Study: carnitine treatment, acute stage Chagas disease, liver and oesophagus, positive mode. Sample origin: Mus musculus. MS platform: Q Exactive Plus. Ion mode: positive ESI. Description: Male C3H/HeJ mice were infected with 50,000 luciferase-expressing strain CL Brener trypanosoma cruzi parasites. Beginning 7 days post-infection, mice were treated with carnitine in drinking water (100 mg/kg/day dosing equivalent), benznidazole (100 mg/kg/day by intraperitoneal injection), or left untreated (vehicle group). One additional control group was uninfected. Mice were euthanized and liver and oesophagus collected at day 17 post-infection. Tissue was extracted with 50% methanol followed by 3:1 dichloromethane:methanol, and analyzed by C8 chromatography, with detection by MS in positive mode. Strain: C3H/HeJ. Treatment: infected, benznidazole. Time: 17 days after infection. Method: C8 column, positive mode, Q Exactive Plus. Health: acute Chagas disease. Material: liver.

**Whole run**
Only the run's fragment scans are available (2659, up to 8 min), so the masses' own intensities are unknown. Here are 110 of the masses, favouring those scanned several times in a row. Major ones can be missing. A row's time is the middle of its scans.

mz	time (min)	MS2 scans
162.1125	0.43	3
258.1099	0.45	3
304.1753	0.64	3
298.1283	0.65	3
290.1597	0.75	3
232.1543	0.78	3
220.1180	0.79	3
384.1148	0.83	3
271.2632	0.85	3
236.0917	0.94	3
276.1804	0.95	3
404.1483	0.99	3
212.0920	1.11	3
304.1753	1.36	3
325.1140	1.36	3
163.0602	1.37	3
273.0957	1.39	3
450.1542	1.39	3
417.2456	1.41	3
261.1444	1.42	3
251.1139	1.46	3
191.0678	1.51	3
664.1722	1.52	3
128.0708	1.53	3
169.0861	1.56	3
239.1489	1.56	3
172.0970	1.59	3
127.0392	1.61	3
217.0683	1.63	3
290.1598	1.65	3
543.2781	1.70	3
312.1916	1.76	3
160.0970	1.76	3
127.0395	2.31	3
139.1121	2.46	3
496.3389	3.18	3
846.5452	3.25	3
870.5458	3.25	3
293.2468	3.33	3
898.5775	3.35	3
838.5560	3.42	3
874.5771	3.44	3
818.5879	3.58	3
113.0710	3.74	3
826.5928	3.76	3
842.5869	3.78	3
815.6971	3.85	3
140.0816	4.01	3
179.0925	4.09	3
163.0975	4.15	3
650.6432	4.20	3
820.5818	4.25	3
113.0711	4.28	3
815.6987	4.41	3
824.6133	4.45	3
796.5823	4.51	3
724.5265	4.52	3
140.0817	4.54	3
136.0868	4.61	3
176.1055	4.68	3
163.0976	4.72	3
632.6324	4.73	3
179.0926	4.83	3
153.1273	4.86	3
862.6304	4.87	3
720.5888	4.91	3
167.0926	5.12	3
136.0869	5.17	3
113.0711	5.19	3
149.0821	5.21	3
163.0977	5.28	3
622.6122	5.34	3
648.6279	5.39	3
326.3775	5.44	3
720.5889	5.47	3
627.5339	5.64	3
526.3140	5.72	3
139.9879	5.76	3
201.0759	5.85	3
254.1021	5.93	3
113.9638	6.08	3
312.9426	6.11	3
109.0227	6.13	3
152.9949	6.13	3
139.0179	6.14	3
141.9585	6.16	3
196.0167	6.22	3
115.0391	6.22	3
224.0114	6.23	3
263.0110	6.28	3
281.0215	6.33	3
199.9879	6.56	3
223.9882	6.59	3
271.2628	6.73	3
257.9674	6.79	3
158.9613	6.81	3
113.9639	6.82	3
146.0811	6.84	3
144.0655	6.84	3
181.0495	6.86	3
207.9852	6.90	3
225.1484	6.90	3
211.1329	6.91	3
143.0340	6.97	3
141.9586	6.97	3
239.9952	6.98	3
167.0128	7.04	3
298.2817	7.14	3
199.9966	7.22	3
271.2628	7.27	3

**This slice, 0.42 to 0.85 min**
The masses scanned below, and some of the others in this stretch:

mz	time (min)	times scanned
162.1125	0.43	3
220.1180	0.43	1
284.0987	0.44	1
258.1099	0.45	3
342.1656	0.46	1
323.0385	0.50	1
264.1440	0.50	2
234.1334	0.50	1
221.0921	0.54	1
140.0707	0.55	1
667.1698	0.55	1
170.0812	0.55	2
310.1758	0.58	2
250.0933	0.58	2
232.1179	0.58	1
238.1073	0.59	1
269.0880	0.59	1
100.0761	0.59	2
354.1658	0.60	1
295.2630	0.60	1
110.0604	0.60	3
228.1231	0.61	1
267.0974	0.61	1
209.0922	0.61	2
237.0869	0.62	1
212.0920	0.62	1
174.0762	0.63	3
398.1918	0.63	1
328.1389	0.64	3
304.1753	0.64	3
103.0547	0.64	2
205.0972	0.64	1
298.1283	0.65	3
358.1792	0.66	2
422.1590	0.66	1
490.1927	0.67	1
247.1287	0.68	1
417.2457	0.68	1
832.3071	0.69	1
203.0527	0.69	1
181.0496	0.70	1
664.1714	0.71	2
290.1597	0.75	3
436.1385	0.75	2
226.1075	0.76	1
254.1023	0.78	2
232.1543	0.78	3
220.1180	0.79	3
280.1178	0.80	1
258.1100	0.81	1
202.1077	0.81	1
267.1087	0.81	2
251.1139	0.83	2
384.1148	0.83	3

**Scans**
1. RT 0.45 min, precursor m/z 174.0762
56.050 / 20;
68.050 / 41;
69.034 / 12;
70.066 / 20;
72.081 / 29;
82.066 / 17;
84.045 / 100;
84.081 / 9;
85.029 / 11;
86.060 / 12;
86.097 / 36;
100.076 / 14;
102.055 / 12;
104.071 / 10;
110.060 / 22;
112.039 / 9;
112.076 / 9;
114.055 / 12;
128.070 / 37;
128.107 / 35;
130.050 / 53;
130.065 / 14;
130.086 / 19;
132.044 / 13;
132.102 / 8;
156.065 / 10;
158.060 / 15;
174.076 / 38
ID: C7H12NO4+; most likely C7H11NO4 as [M+H]+. No structure assigned. Estimated probability 0.77.
Peak assignments:
- 56.050: C3H6N+
- 68.050: C4H6N+
- 69.034: C4H5O+
- 70.066: C4H8N+
- 72.081: C4H10N+
- 82.066: C5H8N+ (C2H4O4 lost)
- 84.045: C4H6NO+ (C3H6O3 lost)
- 84.081: C5H10N+ (C2H2O4 lost)
- 85.029: C4H5O2+ (C3H7NO2 lost)
- 86.060: C4H8NO+ (C3H4O3 lost)
- 86.097: C5H12N+ (C2O4 lost)
- 100.076: C5H10NO+ (C2H2O3 lost)
- 102.055: C4H8NO2+ (C3H4O2 lost)
- 104.071: C4H10NO2+ (C3H2O2 lost)
- 110.060: C6H8NO+ (CH2O2 + H2O lost)
- 112.039: C5H6NO2+ (C2H6O2 lost)
- 112.076: C6H10NO+ (CH2O3 lost)
- 114.055: C5H8NO2+ (C2H4O2 lost)
- 128.070: C6H10NO2+ (CH2O2 lost)
- 130.050: C5H8NO3+ (C2H4O lost)
- 130.086: C6H12NO2+ (CO2 lost)
- 156.065: C7H10NO3+ (H2O lost)
- 174.076: precursor

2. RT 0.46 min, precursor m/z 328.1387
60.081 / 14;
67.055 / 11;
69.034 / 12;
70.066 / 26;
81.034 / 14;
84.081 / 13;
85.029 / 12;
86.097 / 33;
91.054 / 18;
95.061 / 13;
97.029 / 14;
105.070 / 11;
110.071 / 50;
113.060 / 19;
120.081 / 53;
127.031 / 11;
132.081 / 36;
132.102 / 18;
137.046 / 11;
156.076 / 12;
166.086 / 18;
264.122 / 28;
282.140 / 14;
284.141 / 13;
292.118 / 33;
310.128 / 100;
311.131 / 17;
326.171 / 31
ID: Ion formula probably C15H22NO7+. Estimated probability 0.70.
Peak assignments:
- 60.081: C3H10N+
- 67.055: C5H7+
- 69.034: C4H5O+
- 70.066: C4H8N+
- 81.034: C5H5O+
- 84.081: C5H10N+
- 85.029: C4H5O2+
- 86.097: C5H12N+
- 91.054: C7H7+
- 97.029: C5H5O2+
- 105.070: C8H9+
- 113.060: C6H9O2+
- 120.081: C8H10N+
- 132.081: C9H10N+
- 132.102: C6H14NO2+
- 137.046: C4H9O5+
- 166.086: C9H12NO2+
- 292.118: C15H18NO5+ (2 H2O lost)
- 310.128: C15H20NO6+ (H2O lost)

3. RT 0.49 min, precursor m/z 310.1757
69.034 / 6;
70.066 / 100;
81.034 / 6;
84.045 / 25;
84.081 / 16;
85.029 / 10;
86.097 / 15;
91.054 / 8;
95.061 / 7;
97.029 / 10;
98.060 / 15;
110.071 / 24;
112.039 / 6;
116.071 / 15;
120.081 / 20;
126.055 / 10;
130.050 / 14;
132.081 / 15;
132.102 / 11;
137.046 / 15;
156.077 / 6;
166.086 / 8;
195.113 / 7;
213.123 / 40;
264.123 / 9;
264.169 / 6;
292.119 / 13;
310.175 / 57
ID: Tentatively Pro-Pro-Pro, O=C(O)C1CCCN1C(=O)C1CCCN1C(=O)C1CCCN1 or a related isomer (C15H23N3O4, [M+H]+). Estimated probability 0.65.
Peak assignments:
- 69.034: C4H5O+
- 70.066: C4H8N+
- 81.034: C5H5O+
- 84.045: C4H6NO+
- 84.081: C5H10N+
- 85.029: C4H5O2+
- 86.097: C5H12N+
- 91.054: C7H7+
- 95.061: C5H7N2+
- 97.029: C5H5O2+
- 98.060: C5H8NO+
- 110.071: C5H8N3+
- 112.039: C5H6NO2+
- 116.071: C5H10NO2+
- 120.081: C8H10N+
- 126.055: C6H8NO2+
- 130.050: C5H8NO3+
- 132.081: C9H10N+
- 132.102: C6H14NO2+
- 156.077: C6H10N3O2+
- 166.086: C9H12NO2+
- 195.113: C10H15N2O2+
- 213.123: C10H17N2O3+ (C5H7NO lost)
- 264.123: C14H18NO4+ (CH6N2 lost)
- 310.175: precursor

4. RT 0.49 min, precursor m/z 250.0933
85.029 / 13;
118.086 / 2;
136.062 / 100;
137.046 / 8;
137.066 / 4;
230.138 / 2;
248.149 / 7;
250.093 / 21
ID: C10H12N5O3+; most likely C10H11N5O3 as [M+H]+. No structure assigned. A better scan would help confirm this. Estimated probability 0.79.
Peak assignments:
- 85.029: C4H5O2+
- 136.062: C5H6N5+
- 137.046: C5H5N4O+
- 250.093: precursor

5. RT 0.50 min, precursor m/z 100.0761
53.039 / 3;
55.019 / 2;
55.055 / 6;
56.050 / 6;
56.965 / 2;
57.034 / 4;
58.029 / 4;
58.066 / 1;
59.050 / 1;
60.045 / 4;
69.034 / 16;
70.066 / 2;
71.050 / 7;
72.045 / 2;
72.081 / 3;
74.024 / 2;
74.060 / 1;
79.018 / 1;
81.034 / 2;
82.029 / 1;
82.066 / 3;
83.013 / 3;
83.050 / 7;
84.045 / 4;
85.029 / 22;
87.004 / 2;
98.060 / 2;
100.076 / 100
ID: The ion is C5H10NO+. Estimated probability 0.92.
Peak assignments:
- 53.039: C4H5+ (CH5NO lost)
- 55.019: C3H3O+ (C2H7N lost)
- 55.055: C4H7+ (CH3NO lost)
- 56.050: C3H6N+ (C2H4O lost)
- 57.034: C3H5O+ (C2H5N lost)
- 58.029: C2H4NO+ (C3H6 lost)
- 58.066: C3H8N+ (C2H2O lost)
- 59.050: C3H7O+ (C2H3N lost)
- 60.045: C2H6NO+ (C3H4 lost)
- 69.034: C4H5O+ (CH5N lost)
- 70.066: C4H8N+ (CH2O lost)
- 71.050: C4H7O+ (CH3N lost)
- 72.045: C3H6NO+ (C2H4 lost)
- 72.081: C4H10N+ (CO lost)
- 74.060: C3H8NO+ (C2H2 lost)
- 82.066: C5H8N+ (H2O lost)
- 83.050: C5H7O+ (NH3 lost)
- 84.045: C4H6NO+ (CH4 lost)
- 100.076: precursor

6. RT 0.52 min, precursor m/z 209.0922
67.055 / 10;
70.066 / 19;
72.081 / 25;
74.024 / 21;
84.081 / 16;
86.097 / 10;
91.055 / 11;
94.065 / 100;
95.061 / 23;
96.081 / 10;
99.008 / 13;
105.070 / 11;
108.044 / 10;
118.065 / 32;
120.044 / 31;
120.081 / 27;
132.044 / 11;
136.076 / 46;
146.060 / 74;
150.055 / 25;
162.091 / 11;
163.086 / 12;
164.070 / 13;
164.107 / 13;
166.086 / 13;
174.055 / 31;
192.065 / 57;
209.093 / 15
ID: Formula C10H12N2O3, ion [M+H]+. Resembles Kynurenine (Nc1ccccc1C(=O)CC(N)C(=O)O) but not peak for peak; possibly an isomer. Class: Organic oxygen compounds / Organooxygen compounds.
Peak assignments:
- 74.024: C2H4NO2+
- 94.065: C6H8N+
- 99.008: C4H3O3+
- 118.065: C8H8N+ (C2H5NO3 lost)
- 120.044: C7H6NO+ (C3H7NO2 lost)
- 132.044: C8H6NO+ (C2H7NO2 lost)
- 136.076: C8H10NO+ (C2H3NO2 lost)
- 146.060: C9H8NO+ (CH5NO2 lost)
- 150.055: C8H8NO2+ (C2H5NO lost)
- 163.086: C9H11N2O+ (CH2O2 lost)
- 164.070: C9H10NO2+ (CH3NO lost)
- 174.055: C10H8NO2+ (H2O + NH3 lost)
- 192.065: C10H10NO3+ (NH3 lost)
- 209.093: precursor

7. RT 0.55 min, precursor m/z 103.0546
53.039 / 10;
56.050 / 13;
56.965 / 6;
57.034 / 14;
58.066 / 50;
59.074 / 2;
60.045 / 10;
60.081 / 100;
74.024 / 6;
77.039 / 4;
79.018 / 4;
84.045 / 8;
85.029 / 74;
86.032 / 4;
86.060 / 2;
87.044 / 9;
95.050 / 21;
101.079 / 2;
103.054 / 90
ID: Ion formula probably C8H7+. The call may need more than this one scan. Much of the strong signal is not assigned to this ion.

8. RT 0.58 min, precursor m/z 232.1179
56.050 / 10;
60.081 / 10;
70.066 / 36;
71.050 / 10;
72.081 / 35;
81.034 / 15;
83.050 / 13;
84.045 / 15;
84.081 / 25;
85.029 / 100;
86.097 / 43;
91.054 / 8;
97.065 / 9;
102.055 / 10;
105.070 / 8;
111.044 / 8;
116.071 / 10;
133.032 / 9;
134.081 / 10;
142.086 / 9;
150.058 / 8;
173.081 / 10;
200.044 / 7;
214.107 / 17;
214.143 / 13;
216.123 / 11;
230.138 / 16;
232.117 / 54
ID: Ion formula probably C10H18NO5+. This ion alone may not settle the call. Estimated probability 0.90.
Peak assignments:
- 56.050: C3H6N+
- 60.081: C3H10N+
- 70.066: C4H8N+
- 71.050: C4H7O+
- 72.081: C4H10N+
- 81.034: C5H5O+
- 83.050: C5H7O+
- 84.045: C4H6NO+
- 84.081: C5H10N+
- 85.029: C4H5O2+
- 86.097: C5H12N+
- 91.054: C7H7+
- 97.065: C6H9O+
- 102.055: C4H8NO2+
- 105.070: C8H9+
- 111.044: C6H7O2+
- 116.071: C5H10NO2+
- 134.081: C5H12NO3+ (C5H6O2 lost)
- 142.086: C7H12NO2+ (C3H6O3 lost)
- 173.081: C8H13O4+ (C2H5NO lost)
- 214.107: C10H16NO4+ (H2O lost)
- 232.117: precursor

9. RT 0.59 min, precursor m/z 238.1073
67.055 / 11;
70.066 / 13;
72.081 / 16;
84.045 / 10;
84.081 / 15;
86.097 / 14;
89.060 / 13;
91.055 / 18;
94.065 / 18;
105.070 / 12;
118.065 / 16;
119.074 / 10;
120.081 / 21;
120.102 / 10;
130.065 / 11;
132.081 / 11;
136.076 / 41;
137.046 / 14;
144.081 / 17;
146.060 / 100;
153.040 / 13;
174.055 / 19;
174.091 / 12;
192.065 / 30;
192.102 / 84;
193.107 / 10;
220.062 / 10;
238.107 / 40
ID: C12H16NO4+; most likely C12H15NO4 as [M+H]+. No structure assigned. Estimated probability 0.91.
Peak assignments:
- 67.055: C5H7+
- 70.066: C4H8N+
- 72.081: C4H10N+
- 84.045: C4H6NO+
- 84.081: C5H10N+
- 86.097: C5H12N+
- 89.060: C4H9O2+
- 91.055: C7H7+
- 94.065: C6H8N+
- 105.070: C8H9+
- 118.065: C8H8N+
- 119.074: C8H9N+•
- 120.081: C8H10N+
- 130.065: C9H8N+
- 132.081: C9H10N+
- 136.076: C8H10NO+
- 144.081: C10H10N+ (C2H6O4 lost)
- 146.060: C9H8NO+ (C3H8O3 lost)
- 174.055: C10H8NO2+
- 174.091: C11H12NO+ (CH2O2 + H2O lost)
- 192.065: C10H10NO3+ (C2H6O lost)
- 192.102: C11H14NO2+ (CH2O2 lost)
- 238.107: precursor

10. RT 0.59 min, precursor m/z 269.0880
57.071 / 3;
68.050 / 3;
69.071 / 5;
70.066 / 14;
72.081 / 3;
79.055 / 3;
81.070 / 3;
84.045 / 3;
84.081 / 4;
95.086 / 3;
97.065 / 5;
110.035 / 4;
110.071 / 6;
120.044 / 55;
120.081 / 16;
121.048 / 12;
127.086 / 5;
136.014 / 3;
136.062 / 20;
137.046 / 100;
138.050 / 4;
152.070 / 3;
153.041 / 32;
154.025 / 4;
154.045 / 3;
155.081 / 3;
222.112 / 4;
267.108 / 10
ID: Tentatively Inosine, O=c1nc[nH]c2c1ncn2C1OC(CO)C(O)C1O or a related isomer (C10H12N4O5, [M+H]+). Estimated probability 0.52.
Peak assignments:
- 69.071: C5H9+
- 70.066: C4H8N+
- 84.081: C5H10N+
- 97.065: C6H9O+
- 110.035: C4H4N3O+
- 110.071: C5H8N3+
- 120.044: C7H6NO+
- 120.081: C8H10N+
- 127.086: C6H11N2O+
- 137.046: C5H5N4O+
- 153.041: C5H5N4O2+
- 154.025: C5H4N3O3+
Candidates for C10H12N4O5 [M+H]+, with the chance of each:
- Inosine, O=c1nc[nH]c2c1ncn2C1OC(CO)C(O)C1O, p=0.43
- Allopurinol riboside, OCC1OC(n2ncc3c(O)ncnc32)C(O)C1O, p=0.13
- none of these, p=0.44

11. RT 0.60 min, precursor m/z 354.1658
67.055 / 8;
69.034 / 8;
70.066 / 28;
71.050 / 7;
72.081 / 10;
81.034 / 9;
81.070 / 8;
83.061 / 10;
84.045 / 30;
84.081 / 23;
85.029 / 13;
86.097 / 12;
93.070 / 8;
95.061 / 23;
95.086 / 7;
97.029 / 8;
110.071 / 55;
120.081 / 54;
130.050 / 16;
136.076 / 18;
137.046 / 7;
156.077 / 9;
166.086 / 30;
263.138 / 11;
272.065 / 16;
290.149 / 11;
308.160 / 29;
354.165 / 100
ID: Ion formula probably C16H24N3O6+. Estimated probability 0.53.
Peak assignments:
- 67.055: C5H7+
- 69.034: C4H5O+
- 70.066: C4H8N+
- 71.050: C4H7O+
- 72.081: C4H10N+
- 81.034: C5H5O+
- 81.070: C6H9+
- 83.061: C4H7N2+
- 84.045: C4H6NO+
- 84.081: C5H10N+
- 85.029: C4H5O2+
- 86.097: C5H12N+
- 93.070: C7H9+
- 95.061: C5H7N2+
- 95.086: C7H11+
- 97.029: C5H5O2+
- 110.071: C5H8N3+
- 120.081: C8H10N+
- 130.050: C5H8NO3+
- 136.076: C8H10NO+
- 156.077: C6H10N3O2+
- 166.086: C9H12NO2+
- 263.138: C14H19N2O3+ (C2H5NO3 lost)
- 290.149: C15H20N3O3+ (CH2O2 + H2O lost)
- 308.160: C15H22N3O4+ (CH2O2 lost)
- 354.165: precursor
Candidates for C16H23N3O6 [M+H]+, with the chance of each:
- COC(C)CCC(C(=O)OC(=O)C(N)Cc1cnc[nH]1)=C(C)C(=O)O, p=0.07
- none of these, p=0.93

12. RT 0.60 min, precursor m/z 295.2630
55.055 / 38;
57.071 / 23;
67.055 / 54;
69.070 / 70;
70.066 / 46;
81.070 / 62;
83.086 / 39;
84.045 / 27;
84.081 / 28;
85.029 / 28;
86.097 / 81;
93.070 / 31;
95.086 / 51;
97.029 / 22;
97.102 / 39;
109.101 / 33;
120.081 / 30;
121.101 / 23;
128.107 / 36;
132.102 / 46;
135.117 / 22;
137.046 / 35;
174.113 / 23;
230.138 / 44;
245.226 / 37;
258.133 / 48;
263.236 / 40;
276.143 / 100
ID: Low-mass fragments fit 135.117 C10H15+, 121.101 C9H13+, 109.101 C8H13+, 97.102 C7H13+, 97.029 C5H5O2+, 95.086 C7H11+, 93.070 C7H9+, 86.097 C5H12N+, 85.029 C4H5O2+, 84.081 C5H10N+, 84.045 C4H6NO+, 83.086 C6H11+, 81.070 C6H9+, 70.066 C4H8N+, 69.070 C5H9+, 67.055 C5H7+, 57.071 C4H9+, 55.055 C4H7+. Commonly read as 86.097 (leucine or isoleucine immonium), 84.081 (lysine or pipecolate immonium), 84.045 (glutamate or glutamine fragment), though other structures fit.

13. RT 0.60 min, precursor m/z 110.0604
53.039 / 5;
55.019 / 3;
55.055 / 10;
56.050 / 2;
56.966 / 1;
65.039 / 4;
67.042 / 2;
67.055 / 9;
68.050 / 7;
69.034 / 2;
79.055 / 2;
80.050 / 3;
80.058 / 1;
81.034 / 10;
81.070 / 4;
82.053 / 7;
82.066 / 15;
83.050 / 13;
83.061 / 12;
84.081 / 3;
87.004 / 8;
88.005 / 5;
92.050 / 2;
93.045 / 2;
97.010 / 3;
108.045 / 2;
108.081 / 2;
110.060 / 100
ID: Ion formula probably C6H8NO+. Estimated probability 0.74.
Peak assignments:
- 53.039: C4H5+ (C2H3NO lost)
- 55.019: C3H3O+ (C3H5N lost)
- 55.055: C4H7+ (C2HNO lost)
- 56.050: C3H6N+ (C3H2O lost)
- 65.039: C5H5+ (CH3NO lost)
- 67.055: C5H7+ (HNCO lost)
- 68.050: C4H6N+ (C2H2O lost)
- 69.034: C4H5O+ (C2H3N lost)
- 80.050: C5H6N+ (CH2O lost)
- 81.034: C5H5O+ (CH3N lost)
- 82.066: C5H8N+ (CO lost)
- 83.050: C5H7O+ (HCN lost)
- 92.050: C6H6N+ (H2O lost)
- 110.060: precursor

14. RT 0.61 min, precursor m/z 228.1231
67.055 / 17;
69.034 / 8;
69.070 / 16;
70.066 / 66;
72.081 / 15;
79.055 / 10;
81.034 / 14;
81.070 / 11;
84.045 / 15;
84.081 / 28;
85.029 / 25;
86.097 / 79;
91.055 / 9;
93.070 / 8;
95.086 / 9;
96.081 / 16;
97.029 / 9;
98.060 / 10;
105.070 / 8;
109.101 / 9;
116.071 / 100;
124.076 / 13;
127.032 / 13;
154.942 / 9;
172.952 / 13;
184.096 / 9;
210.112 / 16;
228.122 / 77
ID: Ion formula probably C11H18NO4+. Estimated probability 0.69.
Peak assignments:
- 67.055: C5H7+
- 69.034: C4H5O+
- 69.070: C5H9+
- 70.066: C4H8N+
- 72.081: C4H10N+
- 79.055: C6H7+
- 81.034: C5H5O+
- 81.070: C6H9+
- 84.045: C4H6NO+
- 84.081: C5H10N+
- 85.029: C4H5O2+
- 86.097: C5H12N+
- 91.055: C7H7+
- 93.070: C7H9+
- 95.086: C7H11+
- 96.081: C6H10N+
- 97.029: C5H5O2+
- 98.060: C5H8NO+
- 105.070: C8H9+
- 109.101: C8H13+
- 116.071: C5H10NO2+
- 124.076: C7H10NO+
- 184.096: C9H14NO3+ (C2H4O lost)
- 210.112: C11H16NO3+ (H2O lost)
- 228.122: precursor

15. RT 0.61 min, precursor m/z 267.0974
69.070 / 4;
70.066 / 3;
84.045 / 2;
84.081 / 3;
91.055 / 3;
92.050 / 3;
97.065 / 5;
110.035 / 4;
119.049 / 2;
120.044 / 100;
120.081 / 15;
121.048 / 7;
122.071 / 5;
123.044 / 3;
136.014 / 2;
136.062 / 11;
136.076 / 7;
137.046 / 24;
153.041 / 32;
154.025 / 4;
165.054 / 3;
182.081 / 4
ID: Tentatively Aminobenzoyl-glutamate, Nc1ccc(C(=O)NC(CCC(=O)O)C(=O)O)cc1 (C12H14N2O5, [M+H]+). Estimated probability 0.70. Likely class: Carboxylic acids and derivatives.
Peak assignments:
- 97.065: C6H9O+
- 120.044: C7H6NO+
- 120.081: C8H10N+
- 136.062: C4H10NO4+
- 136.076: C8H10NO+
- 137.046: C4H9O5+
- 182.081: C9H12NO3+ (C3H3NO2 lost)
Candidates for C12H14N2O5 [M+H]+, with the chance of each:
- Aminobenzoyl-glutamate, Nc1ccc(C(=O)NC(CCC(=O)O)C(=O)O)cc1, p=0.70
- none of these, p=0.30

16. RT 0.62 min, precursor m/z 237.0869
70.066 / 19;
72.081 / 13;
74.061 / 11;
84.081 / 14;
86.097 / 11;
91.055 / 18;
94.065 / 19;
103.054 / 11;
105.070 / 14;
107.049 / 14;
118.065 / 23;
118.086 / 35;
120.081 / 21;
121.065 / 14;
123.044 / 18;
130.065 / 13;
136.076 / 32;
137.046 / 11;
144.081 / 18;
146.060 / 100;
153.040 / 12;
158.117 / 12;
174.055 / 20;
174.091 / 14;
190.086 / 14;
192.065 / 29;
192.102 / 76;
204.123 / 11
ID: [M+H]+ of C11H12N2O4, probably Formylkynurenine, NC(CC(=O)c1ccccc1NC=O)C(=O)O. Estimated probability 0.80.
Peak assignments:
- 70.066: C4H8N+
- 74.061: C3H8NO+
- 84.081: C5H10N+
- 91.055: C7H7+
- 94.065: C6H8N+
- 103.054: C8H7+
- 105.070: C8H9+
- 107.049: C7H7O+
- 118.065: C8H8N+
- 120.081: C8H10N+
- 121.065: C8H9O+
- 123.044: C7H7O2+
- 130.065: C9H8N+
- 136.076: C8H10NO+
- 144.081: C10H10N+ (CH3NO4 lost)
- 146.060: C9H8NO+ (C2H5NO3 lost)
- 174.055: C10H8NO2+ (CH5NO2 lost)
- 192.065: C10H10NO3+ (CH3NO lost)
Candidates for C11H12N2O4 [M+H]+, with the chance of each:
- Formylkynurenine, NC(CC(=O)c1ccccc1NC=O)C(=O)O, p=0.80
- N=CC(=O)NC(Cc1ccc(O)cc1)C(=O)O (in silico), p=0.03
- none of these, p=0.17

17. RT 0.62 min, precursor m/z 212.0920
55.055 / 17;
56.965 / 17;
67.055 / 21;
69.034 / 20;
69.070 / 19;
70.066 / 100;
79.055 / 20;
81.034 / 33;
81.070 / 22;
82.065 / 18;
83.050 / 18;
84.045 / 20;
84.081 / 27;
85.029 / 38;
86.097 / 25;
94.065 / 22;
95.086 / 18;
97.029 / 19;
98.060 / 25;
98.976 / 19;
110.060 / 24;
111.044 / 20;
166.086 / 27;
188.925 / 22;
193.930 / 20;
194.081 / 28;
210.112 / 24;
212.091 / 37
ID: The ion is C10H14NO4+. Estimated probability 0.97.
Peak assignments:
- 55.055: C4H7+
- 67.055: C5H7+
- 69.034: C4H5O+
- 69.070: C5H9+
- 70.066: C4H8N+
- 79.055: C6H7+
- 81.034: C5H5O+
- 81.070: C6H9+
- 82.065: C5H8N+
- 83.050: C5H7O+
- 84.045: C4H6NO+
- 84.081: C5H10N+
- 85.029: C4H5O2+
- 94.065: C6H8N+
- 95.086: C7H11+
- 97.029: C5H5O2+
- 98.060: C5H8NO+
- 110.060: C6H8NO+
- 111.044: C6H7O2+
- 166.086: C9H12NO2+ (CH2O2 lost)
- 194.081: C10H12NO3+ (H2O lost)
- 212.091: precursor

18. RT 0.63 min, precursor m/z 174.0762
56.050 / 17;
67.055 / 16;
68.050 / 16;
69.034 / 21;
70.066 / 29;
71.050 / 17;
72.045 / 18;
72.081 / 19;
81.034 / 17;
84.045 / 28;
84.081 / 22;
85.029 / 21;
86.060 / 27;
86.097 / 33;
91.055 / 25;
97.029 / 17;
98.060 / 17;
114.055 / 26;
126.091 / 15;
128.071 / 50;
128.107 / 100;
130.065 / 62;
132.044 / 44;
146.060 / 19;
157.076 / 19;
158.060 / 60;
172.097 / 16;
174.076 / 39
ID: C7H12NO4+; most likely C7H11NO4 as [M+H]+. No structure assigned. A better scan would help confirm this. Estimated probability 0.74.
Peak assignments:
- 56.050: C3H6N+
- 67.055: C5H7+
- 68.050: C4H6N+
- 69.034: C4H5O+
- 70.066: C4H8N+
- 71.050: C4H7O+
- 72.045: C3H6NO+
- 72.081: C4H10N+
- 81.034: C5H5O+ (C2H7NO3 lost)
- 84.045: C4H6NO+ (C3H6O3 lost)
- 84.081: C5H10N+ (C2H2O4 lost)
- 85.029: C4H5O2+ (C3H7NO2 lost)
- 86.060: C4H8NO+ (C3H4O3 lost)
- 86.097: C5H12N+ (C2O4 lost)
- 97.029: C5H5O2+ (C2H7NO2 lost)
- 98.060: C5H8NO+ (C2H4O3 lost)
- 114.055: C5H8NO2+ (C2H4O2 lost)
- 128.071: C6H10NO2+ (CH2O2 lost)
- 174.076: precursor

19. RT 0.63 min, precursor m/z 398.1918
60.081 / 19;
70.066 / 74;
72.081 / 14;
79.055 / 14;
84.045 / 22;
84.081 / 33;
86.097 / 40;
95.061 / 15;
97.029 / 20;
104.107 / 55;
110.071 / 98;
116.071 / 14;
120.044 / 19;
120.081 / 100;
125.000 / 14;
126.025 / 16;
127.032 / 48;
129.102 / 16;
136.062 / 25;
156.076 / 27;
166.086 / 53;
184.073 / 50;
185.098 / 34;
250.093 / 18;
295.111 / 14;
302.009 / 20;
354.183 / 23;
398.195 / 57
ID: Low-mass fragments fit 156.076 C6H10N3O2+, 120.081 C8H10N+, 116.071 C5H10NO2+, 110.071 C5H8N3+, 104.107 C5H14NO+, 97.029 C5H5O2+, 95.061 C5H7N2+, 86.097 C5H12N+, 84.081 C5H10N+, 84.045 C4H6NO+, 79.055 C6H7+, 72.081 C4H10N+, 70.066 C4H8N+, 60.081 C3H10N+. Commonly read as 120.081 (phenylalanine immonium), 110.071 (histidine immonium), 104.107 (choline), though other structures fit.

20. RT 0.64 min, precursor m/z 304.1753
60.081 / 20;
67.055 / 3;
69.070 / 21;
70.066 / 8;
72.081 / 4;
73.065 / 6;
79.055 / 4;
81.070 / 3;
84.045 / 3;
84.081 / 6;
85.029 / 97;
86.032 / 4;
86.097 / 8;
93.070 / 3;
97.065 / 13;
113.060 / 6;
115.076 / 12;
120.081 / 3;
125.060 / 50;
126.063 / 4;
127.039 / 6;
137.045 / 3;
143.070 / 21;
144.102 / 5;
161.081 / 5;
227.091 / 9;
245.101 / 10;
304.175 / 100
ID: CAR 7:1;O2, C14H25NO6, [M+H]+; acylcarnitine by its class-specific fragments. Only the carbons, unsaturation and extra oxygens of the chain are known.
Peak assignments:
- 60.081: C3H10N+
- 69.070: C5H9+
- 70.066: C4H8N+
- 72.081: C4H10N+
- 73.065: C4H9O+
- 84.081: C5H10N+
- 85.029: C4H5O2+
- 86.097: C5H12N+
- 97.065: C6H9O+
- 113.060: C6H9O2+
- 115.076: C6H11O2+
- 125.060: C7H9O2+
- 127.039: C6H7O3+
- 143.070: C7H11O3+
- 144.102: C7H14NO2+
- 161.081: C7H13O4+
- 227.091: C11H15O5+
- 245.101: C11H17O6+ (C3H9N lost)
- 304.175: precursor

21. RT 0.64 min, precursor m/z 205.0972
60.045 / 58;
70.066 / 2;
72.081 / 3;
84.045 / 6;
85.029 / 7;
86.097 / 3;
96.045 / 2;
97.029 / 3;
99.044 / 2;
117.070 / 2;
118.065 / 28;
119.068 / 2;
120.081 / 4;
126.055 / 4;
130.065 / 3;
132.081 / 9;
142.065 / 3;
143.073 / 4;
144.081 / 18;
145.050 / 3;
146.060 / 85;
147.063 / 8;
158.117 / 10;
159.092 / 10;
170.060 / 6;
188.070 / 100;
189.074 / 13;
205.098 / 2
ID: Formula C11H12N2O2, ion [M+H]+. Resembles Tryptophan (NC(Cc1c[nH]c2ccccc12)C(=O)O) but not peak for peak; possibly an isomer. The spectrum does not separate it from O=C(O)CNCc1c[nH]c2ccccc12. Class: Organoheterocyclic compounds / Indoles and derivatives.
Peak assignments:
- 117.070: C9H9+ (C2H4N2O2 lost)
- 118.065: C8H8N+ (C3H5NO2 lost)
- 130.065: C9H8N+ (C2H5NO2 lost)
- 132.081: C9H10N+ (C2H3NO2 lost)
- 142.065: C10H8N+ (CH5NO2 lost)
- 144.081: C10H10N+ (CH3NO2 lost)
- 146.060: C9H8NO+ (C2H5NO lost)
- 159.092: C10H11N2+ (CH2O2 lost)
- 170.060: C11H8NO+ (H2O + NH3 lost)
- 188.070: C11H10NO2+ (NH3 lost)
- 205.098: precursor

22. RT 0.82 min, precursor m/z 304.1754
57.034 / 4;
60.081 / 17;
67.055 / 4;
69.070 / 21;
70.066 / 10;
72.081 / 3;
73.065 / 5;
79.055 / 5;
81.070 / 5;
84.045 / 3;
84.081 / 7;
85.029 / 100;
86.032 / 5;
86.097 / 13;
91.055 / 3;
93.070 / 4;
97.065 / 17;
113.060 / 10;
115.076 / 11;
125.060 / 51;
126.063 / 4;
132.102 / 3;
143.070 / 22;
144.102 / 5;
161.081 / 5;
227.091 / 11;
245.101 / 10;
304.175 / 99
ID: Lipid: CAR 7:1;O2 (C14H25NO6, [M+H]+). The places of the oxygens and of any double bond are not determined.
Peak assignments:
- 60.081: C3H10N+
- 69.070: C5H9+
- 70.066: C4H8N+
- 73.065: C4H9O+
- 79.055: C6H7+
- 81.070: C6H9+
- 84.081: C5H10N+
- 85.029: C4H5O2+
- 86.097: C5H12N+
- 97.065: C6H9O+
- 113.060: C6H9O2+
- 115.076: C6H11O2+
- 125.060: C7H9O2+
- 143.070: C7H11O3+
- 144.102: C7H14NO2+
- 161.081: C7H13O4+
- 227.091: C11H15O5+
- 245.101: C11H17O6+ (C3H9N lost)
- 304.175: precursor

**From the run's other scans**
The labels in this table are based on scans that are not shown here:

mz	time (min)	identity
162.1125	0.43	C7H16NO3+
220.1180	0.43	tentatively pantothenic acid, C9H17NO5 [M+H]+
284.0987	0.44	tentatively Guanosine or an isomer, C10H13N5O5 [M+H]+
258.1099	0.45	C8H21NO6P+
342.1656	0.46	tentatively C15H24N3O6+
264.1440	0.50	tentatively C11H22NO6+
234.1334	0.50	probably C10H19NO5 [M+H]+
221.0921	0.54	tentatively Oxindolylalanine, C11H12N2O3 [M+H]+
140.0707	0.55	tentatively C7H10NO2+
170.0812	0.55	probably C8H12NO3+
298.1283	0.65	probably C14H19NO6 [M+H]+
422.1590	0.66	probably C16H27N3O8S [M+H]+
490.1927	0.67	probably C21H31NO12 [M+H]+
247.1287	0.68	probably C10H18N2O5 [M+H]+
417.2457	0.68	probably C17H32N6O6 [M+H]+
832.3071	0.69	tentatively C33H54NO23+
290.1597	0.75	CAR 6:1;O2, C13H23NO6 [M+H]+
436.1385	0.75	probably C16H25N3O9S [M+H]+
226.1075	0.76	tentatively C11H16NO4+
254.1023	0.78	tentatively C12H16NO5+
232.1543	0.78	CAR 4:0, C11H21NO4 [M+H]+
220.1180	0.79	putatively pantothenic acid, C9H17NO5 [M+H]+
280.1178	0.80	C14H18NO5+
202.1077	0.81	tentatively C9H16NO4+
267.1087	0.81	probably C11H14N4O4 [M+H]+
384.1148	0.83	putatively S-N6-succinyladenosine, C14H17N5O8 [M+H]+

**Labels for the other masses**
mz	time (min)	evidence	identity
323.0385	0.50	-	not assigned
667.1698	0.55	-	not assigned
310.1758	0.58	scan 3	tentatively Pro-Pro-Pro or an isomer, C15H23N3O4 [M+H]+
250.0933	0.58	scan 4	probably C10H11N5O3 [M+H]+
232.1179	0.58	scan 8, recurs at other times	tentatively C10H18NO5+ (perhaps background, or a peak's tail)
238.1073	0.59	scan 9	probably C12H15NO4 [M+H]+
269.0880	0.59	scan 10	tentatively Inosine or an isomer, C10H12N4O5 [M+H]+
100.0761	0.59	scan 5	C5H10NO+
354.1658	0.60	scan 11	tentatively C16H24N3O6+
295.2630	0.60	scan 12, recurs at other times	not assigned (perhaps background, or a peak's tail)
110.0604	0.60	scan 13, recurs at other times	tentatively C6H8NO+ (perhaps background, or a peak's tail)
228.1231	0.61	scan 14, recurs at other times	tentatively C11H18NO4+ (perhaps background, or a peak's tail)
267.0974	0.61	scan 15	tentatively Aminobenzoyl-glutamate, C12H14N2O5 [M+H]+
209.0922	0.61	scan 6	tentatively Kynurenine or an isomer, C10H12N2O3 [M+H]+
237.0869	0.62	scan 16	likely Formylkynurenine, C11H12N2O4 [M+H]+
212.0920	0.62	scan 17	C10H14NO4+
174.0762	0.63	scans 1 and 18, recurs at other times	probably C7H11NO4 [M+H]+ (perhaps background, or a peak's tail)
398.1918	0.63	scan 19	not assigned
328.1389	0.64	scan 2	tentatively C15H22NO7+
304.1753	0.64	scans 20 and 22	CAR 7:1;O2, C14H25NO6 [M+H]+
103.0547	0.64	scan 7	tentatively C8H7+ (the spectrum may be mixed)
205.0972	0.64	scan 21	tentatively Tryptophan or an isomer, C11H12N2O2 [M+H]+
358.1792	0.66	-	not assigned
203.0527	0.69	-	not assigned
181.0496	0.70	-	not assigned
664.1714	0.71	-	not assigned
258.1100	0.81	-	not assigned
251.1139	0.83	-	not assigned